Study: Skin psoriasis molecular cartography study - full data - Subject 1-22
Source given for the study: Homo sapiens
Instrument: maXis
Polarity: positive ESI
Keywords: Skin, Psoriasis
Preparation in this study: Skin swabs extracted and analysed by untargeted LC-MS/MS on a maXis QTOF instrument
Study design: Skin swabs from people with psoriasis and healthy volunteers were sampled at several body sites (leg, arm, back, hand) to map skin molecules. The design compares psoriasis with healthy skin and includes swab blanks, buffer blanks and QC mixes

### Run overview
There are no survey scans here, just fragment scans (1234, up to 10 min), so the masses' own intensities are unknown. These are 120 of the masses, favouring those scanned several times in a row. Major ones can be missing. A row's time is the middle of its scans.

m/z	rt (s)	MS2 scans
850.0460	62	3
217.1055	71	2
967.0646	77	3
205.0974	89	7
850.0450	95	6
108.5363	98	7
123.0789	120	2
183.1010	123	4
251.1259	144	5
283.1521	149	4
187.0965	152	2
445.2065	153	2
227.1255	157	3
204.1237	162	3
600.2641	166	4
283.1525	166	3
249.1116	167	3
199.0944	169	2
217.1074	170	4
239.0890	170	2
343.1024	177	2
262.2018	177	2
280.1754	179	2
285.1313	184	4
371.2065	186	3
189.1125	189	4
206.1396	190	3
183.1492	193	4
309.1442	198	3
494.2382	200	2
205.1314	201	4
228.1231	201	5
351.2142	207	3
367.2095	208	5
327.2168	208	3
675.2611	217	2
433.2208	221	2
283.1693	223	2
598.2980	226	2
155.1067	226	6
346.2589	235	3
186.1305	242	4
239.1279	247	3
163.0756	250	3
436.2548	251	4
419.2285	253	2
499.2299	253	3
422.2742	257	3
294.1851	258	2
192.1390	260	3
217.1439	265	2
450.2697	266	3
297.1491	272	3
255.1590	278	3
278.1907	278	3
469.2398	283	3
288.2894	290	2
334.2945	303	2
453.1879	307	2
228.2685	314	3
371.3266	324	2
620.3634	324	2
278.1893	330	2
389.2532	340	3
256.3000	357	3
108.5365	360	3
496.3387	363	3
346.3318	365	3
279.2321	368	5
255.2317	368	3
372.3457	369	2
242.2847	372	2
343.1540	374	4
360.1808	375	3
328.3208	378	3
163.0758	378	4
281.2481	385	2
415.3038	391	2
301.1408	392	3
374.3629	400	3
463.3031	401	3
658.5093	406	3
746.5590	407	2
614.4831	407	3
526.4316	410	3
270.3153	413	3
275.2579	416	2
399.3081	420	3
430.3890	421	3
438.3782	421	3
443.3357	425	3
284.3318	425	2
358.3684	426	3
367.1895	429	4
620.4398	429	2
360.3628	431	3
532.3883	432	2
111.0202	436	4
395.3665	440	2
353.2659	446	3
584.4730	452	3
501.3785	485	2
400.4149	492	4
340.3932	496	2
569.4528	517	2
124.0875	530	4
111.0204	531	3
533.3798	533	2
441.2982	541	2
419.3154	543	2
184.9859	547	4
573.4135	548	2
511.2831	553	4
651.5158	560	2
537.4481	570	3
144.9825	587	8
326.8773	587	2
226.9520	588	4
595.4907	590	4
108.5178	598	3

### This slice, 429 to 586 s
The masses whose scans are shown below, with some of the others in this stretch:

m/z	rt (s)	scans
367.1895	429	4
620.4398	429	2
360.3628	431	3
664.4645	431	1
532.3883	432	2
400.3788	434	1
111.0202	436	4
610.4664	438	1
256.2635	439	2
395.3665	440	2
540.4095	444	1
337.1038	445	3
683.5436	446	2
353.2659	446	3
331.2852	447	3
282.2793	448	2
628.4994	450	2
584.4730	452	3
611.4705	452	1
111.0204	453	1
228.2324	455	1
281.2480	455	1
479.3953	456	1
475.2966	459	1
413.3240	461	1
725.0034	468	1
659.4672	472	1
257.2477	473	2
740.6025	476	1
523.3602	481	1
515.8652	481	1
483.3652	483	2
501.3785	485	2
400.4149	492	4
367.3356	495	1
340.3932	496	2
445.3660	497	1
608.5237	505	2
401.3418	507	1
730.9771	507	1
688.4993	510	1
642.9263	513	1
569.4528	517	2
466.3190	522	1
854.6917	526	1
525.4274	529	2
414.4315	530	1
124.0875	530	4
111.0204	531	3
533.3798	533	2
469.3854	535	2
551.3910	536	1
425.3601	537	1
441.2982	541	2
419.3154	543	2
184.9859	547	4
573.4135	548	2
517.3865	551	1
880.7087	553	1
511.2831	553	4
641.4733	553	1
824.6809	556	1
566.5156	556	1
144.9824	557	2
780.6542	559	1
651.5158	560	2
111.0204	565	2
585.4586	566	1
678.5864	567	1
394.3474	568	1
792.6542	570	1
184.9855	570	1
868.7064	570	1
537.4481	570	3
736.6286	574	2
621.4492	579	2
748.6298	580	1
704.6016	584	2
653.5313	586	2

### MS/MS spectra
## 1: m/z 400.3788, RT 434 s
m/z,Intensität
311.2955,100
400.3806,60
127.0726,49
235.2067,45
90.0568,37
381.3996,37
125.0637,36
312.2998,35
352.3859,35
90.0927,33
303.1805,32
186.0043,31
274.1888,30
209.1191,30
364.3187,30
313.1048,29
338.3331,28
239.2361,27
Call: Ion formula probably C24H50NO3+. Much of the strong signal is not assigned to this ion.

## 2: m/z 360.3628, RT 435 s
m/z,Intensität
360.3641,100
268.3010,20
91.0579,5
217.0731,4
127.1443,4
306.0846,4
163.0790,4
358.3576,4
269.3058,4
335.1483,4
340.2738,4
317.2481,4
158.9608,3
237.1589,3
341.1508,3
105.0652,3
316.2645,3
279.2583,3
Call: Tentatively Cetalkonium, CCCCCCCCCCCCCCCC[N+](C)(C)Cc1ccccc1 or a related isomer (C25H46N, [M]+).

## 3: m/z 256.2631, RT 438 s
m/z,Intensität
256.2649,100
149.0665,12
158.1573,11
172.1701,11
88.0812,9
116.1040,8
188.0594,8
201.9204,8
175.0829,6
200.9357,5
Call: Ion formula probably C16H34NO+.

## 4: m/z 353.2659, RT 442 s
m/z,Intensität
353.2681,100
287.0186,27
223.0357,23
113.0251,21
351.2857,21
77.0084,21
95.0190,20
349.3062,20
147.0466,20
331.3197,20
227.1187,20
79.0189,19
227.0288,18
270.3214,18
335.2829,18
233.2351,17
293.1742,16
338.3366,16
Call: Ion formula probably C19H38NaO4+. Another ion of the same compound would help confirm this. Much of the strong signal is not assigned to this ion.

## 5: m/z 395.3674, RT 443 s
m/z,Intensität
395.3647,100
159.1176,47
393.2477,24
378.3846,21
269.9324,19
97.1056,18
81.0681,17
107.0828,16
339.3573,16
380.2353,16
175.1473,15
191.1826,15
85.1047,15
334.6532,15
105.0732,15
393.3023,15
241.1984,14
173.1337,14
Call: Ion formula probably C29H47+. A better scan would help confirm this. Much of the strong signal is not assigned to this ion.

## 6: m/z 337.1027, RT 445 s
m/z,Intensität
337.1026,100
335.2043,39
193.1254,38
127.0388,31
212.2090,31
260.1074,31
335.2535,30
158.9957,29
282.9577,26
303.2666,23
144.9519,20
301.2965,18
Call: Ion formula probably C18H18NaO5+. A better scan would help confirm this. Much of the strong signal is not assigned to this ion.

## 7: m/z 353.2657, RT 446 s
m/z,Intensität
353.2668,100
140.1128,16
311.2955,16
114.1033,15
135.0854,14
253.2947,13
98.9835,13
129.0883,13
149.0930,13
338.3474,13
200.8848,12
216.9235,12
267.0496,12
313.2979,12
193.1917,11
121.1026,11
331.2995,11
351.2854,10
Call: The ion is C19H38NaO4+. Another ion of the same compound would help confirm this.

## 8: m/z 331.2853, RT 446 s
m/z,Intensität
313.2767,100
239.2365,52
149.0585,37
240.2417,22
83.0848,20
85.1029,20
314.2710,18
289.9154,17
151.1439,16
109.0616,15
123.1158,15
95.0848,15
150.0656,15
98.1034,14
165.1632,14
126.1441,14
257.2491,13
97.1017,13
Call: Ion C19H39O4+, likely [M+H]+ of C19H38O4; structure open.

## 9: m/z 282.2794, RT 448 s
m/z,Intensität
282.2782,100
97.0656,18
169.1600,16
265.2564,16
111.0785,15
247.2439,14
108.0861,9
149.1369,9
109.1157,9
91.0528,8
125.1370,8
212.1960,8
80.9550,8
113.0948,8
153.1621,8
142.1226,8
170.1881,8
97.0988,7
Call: Probably FA 18:1 amide, C18H35NO, as [M+H]+.

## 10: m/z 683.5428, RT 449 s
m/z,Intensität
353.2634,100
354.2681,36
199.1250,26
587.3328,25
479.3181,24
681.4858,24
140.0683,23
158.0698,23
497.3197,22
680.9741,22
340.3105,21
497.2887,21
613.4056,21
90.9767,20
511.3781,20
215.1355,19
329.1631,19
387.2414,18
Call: Appears at about the same time as scan 8, and together they fit one molecule, C19H38O4, as [M+H]+ there and [2M+Na]+ here. Without that clue: Ion formula probably C35H75N2O10+. Another ion of the same compound would help confirm this. Much of the strong signal is not assigned to this ion.

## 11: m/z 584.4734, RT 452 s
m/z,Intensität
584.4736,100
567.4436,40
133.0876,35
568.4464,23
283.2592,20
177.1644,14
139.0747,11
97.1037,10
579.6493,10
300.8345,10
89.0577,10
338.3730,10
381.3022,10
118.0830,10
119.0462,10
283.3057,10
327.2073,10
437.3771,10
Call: Ion formula probably C30H66NO9+. A better scan would help confirm this.

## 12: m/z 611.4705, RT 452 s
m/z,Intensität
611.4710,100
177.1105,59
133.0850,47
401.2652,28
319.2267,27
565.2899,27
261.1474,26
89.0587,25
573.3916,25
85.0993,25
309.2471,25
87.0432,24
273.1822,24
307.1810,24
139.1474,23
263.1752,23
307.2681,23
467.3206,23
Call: Ion formula probably C32H67O10+. A better scan would help confirm this.

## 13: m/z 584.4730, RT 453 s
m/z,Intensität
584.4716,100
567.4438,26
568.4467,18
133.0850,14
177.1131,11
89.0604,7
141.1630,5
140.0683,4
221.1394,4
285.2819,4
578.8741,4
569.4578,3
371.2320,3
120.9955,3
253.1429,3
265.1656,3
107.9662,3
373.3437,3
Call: Tentatively CCCCCCCCCCCCCCOCCOCCOCCOCCOCCOCCOCCOCCO or a related isomer (C30H62O9, [M+NH4]+).
Fragment ions: m/z 584.4716 C30H66NO9+ precursor; m/z 567.4438 C30H63O9+; m/z 265.1656 C12H25O6+; m/z 253.1429 C14H21O4+; m/z 221.1394 C10H21O5+; m/z 177.1131 C8H17O4+; m/z 141.1630 C10H21+; m/z 133.0850 C6H13O3+; m/z 89.0604 C4H9O2+

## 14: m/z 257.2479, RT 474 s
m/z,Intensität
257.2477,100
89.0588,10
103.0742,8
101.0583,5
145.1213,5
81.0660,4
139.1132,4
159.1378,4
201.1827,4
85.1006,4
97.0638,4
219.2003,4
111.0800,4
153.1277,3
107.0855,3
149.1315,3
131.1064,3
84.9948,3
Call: The ion is C16H33O2+.

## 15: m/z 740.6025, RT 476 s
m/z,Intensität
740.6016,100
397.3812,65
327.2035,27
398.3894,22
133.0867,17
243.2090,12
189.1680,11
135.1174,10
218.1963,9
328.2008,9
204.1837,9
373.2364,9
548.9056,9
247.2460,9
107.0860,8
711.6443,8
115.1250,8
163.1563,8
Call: Fragments with one fitting formula: 163.1563 C6H19N4O+, 135.1174 C10H15+, 107.0860 C8H11+.

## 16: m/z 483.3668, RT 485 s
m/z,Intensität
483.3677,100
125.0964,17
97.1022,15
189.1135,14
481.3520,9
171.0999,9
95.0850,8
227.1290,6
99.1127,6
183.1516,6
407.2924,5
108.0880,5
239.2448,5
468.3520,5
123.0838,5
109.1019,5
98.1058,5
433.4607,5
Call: Ion formula probably C28H51O6+. May be an in-source fragment.

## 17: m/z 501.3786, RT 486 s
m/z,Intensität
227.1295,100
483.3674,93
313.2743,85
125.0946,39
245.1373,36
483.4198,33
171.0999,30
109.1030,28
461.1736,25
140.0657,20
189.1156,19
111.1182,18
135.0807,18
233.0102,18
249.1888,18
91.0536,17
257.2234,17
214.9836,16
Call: The ion is C28H53O7+. Another ion of the same compound would help confirm this.

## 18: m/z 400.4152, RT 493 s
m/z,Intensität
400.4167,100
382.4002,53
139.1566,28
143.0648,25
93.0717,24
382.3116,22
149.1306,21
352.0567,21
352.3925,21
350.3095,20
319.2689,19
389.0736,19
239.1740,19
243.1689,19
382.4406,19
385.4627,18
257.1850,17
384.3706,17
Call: Ion formula probably C25H54NO2+. Much of the strong signal is not assigned to this ion.

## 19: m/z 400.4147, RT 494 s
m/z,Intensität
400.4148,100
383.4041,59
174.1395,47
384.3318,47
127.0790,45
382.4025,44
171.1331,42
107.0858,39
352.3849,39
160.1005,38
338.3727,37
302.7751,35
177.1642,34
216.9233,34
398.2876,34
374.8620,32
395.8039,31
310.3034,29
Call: Ion formula probably C25H54NO2+. A better scan would help confirm this. Much of the strong signal is not assigned to this ion.

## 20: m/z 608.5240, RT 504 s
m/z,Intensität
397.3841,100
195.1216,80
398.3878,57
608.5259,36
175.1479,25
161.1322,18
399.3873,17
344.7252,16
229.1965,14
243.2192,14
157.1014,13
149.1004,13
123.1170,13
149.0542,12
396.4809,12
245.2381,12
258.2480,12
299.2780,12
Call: Ion formula probably C37H70NO5+.

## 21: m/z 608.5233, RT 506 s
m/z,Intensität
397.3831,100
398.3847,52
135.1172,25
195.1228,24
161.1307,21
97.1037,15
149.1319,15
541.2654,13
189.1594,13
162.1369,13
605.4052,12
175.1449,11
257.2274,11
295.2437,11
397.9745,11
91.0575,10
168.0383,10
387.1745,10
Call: Fragments with one fitting formula: 149.1319 C11H17+, 135.1172 C10H15+.

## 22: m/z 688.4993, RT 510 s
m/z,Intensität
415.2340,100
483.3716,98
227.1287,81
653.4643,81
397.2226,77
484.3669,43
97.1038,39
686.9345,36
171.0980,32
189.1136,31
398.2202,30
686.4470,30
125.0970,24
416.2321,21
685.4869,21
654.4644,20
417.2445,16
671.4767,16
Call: The ion is C37H70NO10+.

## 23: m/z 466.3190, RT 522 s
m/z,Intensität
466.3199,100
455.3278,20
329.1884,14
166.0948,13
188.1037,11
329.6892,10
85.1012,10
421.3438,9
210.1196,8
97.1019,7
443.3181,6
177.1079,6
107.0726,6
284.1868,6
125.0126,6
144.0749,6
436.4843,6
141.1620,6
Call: Ion formula probably C26H44NO6+. The call may need more than this one scan.

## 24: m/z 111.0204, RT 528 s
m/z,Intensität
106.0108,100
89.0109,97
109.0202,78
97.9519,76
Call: Ion formula probably C2H8O3P+. A better scan would help confirm this. Much of the strong signal is not assigned to this ion.

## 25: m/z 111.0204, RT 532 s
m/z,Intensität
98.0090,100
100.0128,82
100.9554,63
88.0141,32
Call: Ion formula probably C2H8O3P+. A better scan would help confirm this. Much of the strong signal is not assigned to this ion.

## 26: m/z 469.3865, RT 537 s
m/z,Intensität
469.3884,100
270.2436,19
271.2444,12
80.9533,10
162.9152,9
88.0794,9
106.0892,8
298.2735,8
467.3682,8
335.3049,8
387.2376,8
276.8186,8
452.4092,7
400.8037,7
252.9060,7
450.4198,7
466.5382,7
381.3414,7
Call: Ion formula probably C26H54NaO5+. Another ion of the same compound would help confirm this.

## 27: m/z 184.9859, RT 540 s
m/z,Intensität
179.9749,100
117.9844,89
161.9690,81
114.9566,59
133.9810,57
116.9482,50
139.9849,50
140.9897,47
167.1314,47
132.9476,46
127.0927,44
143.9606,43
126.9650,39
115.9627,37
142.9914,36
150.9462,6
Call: Reads as inorganic or metal-containing ion. A better scan would help confirm this.

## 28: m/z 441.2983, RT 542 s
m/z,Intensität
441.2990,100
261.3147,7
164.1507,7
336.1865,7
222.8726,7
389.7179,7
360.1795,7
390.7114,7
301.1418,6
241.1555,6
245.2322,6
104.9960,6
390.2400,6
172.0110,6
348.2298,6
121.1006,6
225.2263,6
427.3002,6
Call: Ion formula probably C26H42NaO4+. Another ion of the same compound would help confirm this.

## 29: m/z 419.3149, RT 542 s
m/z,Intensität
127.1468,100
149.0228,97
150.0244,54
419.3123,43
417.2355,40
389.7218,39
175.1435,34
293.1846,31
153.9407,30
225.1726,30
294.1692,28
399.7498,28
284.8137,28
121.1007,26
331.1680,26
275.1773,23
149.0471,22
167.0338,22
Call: Ion C26H43O4+, likely [M+H]+ of C26H42O4; structure open. Much of the strong signal is not assigned to this ion.

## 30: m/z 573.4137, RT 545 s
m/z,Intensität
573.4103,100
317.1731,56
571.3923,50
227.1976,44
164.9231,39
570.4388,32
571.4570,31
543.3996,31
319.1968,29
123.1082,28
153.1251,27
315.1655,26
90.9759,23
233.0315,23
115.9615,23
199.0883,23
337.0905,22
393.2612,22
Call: The ion is C33H58NaO6+. A better scan would help confirm this. Much of the strong signal is not assigned to this ion.

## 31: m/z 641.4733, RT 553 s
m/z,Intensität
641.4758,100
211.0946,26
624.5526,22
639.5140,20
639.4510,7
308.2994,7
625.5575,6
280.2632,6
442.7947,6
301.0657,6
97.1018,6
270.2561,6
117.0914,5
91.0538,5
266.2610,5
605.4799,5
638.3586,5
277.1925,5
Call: Ion formula probably C38H66NaO6+. Another ion of the same compound would help confirm this.

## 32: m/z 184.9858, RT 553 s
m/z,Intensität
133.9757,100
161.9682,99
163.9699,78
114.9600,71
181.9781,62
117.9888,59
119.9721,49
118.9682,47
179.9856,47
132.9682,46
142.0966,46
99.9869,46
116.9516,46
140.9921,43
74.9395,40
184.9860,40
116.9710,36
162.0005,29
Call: Reads as inorganic or metal-containing ion. A better scan would help confirm this.

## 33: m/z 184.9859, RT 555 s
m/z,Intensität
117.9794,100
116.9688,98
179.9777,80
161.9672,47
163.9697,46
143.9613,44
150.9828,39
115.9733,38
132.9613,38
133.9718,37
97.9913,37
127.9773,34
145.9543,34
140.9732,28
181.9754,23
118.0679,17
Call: Reads as inorganic or metal-containing ion. A better scan would help confirm this.

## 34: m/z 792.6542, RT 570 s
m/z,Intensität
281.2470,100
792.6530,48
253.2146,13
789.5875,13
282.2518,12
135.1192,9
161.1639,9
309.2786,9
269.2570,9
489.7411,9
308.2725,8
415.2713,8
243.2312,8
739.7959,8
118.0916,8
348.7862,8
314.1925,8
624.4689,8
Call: Fragments with one fitting formula: 161.1639 C8H21N2O+.

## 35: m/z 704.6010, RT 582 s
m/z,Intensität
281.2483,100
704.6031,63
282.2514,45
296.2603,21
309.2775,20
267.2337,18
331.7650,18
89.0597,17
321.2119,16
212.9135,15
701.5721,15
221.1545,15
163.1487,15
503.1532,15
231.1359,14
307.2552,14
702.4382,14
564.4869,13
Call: Fragments with one fitting formula: 163.1487 C12H19+, 89.0597 C4H9O2+. Possible markers: 89.0597 (polyethylene glycol unit).

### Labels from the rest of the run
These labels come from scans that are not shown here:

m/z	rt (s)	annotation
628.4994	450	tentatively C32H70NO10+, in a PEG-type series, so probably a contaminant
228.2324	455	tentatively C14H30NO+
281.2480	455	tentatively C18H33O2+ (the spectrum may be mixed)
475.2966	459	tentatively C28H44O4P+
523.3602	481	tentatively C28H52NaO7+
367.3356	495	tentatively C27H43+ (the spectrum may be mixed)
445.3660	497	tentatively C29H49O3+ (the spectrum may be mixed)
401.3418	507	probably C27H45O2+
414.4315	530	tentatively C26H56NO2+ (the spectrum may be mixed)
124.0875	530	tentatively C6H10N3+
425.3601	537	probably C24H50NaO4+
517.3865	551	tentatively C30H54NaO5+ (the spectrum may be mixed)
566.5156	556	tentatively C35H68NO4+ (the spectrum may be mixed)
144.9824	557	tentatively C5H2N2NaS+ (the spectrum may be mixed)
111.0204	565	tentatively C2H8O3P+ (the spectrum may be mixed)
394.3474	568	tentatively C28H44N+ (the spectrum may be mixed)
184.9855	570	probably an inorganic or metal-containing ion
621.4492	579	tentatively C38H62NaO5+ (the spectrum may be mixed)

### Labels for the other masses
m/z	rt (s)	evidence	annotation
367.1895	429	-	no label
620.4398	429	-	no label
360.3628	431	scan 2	tentatively Cetalkonium or an isomer, C25H46N [M]+, usually a lab contaminant
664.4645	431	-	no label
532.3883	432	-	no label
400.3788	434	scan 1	tentatively C24H50NO3+ (the spectrum may be mixed)
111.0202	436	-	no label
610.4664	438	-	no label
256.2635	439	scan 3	tentatively C16H34NO+
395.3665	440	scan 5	tentatively C29H47+ (the spectrum may be mixed)
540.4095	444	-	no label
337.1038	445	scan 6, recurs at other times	tentatively C18H18NaO5+ (the spectrum may be mixed) (perhaps background, or a peak's tail)
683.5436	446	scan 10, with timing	tentatively C35H75N2O10+ (the spectrum may be mixed), though it may just be [2M+Na]+ of the molecule that gives 331.2852 (C19H38O4)
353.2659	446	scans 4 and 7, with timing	probably [M+Na]+ of the molecule that gives 331.2852 (C19H38O4)
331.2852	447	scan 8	probably C19H38O4 [M+H]+
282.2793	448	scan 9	likely FA 18:1 amide, C18H35NO [M+H]+, usually a lab contaminant
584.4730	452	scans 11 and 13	tentatively CCCCCCCCCCCCCCOCCOCCOCCOCCOCCOCCOCCOCCO or an isomer, C30H62O9 [M+NH4]+, usually a lab contaminant
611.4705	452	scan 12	tentatively C32H67O10+, in a PEG-type series, so probably a contaminant
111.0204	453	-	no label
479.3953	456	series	probably a PEG-type polymer or detergent, one of a series 44.026 Da apart in neutral mass
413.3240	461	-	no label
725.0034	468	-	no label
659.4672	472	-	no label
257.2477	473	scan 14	probably C16H33O2+
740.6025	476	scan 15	no label
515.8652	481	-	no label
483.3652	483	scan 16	tentatively C28H51O6+
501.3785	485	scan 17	probably C28H53O7+
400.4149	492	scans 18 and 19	tentatively C25H54NO2+ (the spectrum may be mixed)
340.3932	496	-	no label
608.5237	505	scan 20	tentatively C37H70NO5+
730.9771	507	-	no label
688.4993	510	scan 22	probably C37H70NO10+
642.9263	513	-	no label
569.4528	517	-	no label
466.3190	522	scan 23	tentatively C26H44NO6+
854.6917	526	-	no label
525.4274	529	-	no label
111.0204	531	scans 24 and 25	tentatively C2H8O3P+ (the spectrum may be mixed)
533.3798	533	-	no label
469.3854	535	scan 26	tentatively C26H54NaO5+
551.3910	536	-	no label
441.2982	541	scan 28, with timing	probably [M+Na]+ of the molecule that gives 419.3154 (C26H42O4)
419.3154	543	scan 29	probably C26H42O4 [M+H]+ (the spectrum may be mixed)
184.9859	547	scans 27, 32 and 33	probably an inorganic or metal-containing ion
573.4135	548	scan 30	probably C33H58NaO6+ (the spectrum may be mixed)
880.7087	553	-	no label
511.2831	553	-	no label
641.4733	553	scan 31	tentatively C38H66NaO6+
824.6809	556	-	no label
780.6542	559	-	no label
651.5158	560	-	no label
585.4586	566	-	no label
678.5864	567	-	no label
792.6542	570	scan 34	no label
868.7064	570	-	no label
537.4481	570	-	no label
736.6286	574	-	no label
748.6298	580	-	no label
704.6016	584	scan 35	no label
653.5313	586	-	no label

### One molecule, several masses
- At 447 s, 2 masses probably come from one molecule, C19H38O4: 331.2852 [M+H]+ and 353.2659 [M+Na]+.
- At 543 s, 2 masses probably come from one molecule, C26H42O4: 419.3154 [M+H]+ and 441.2982 [M+Na]+.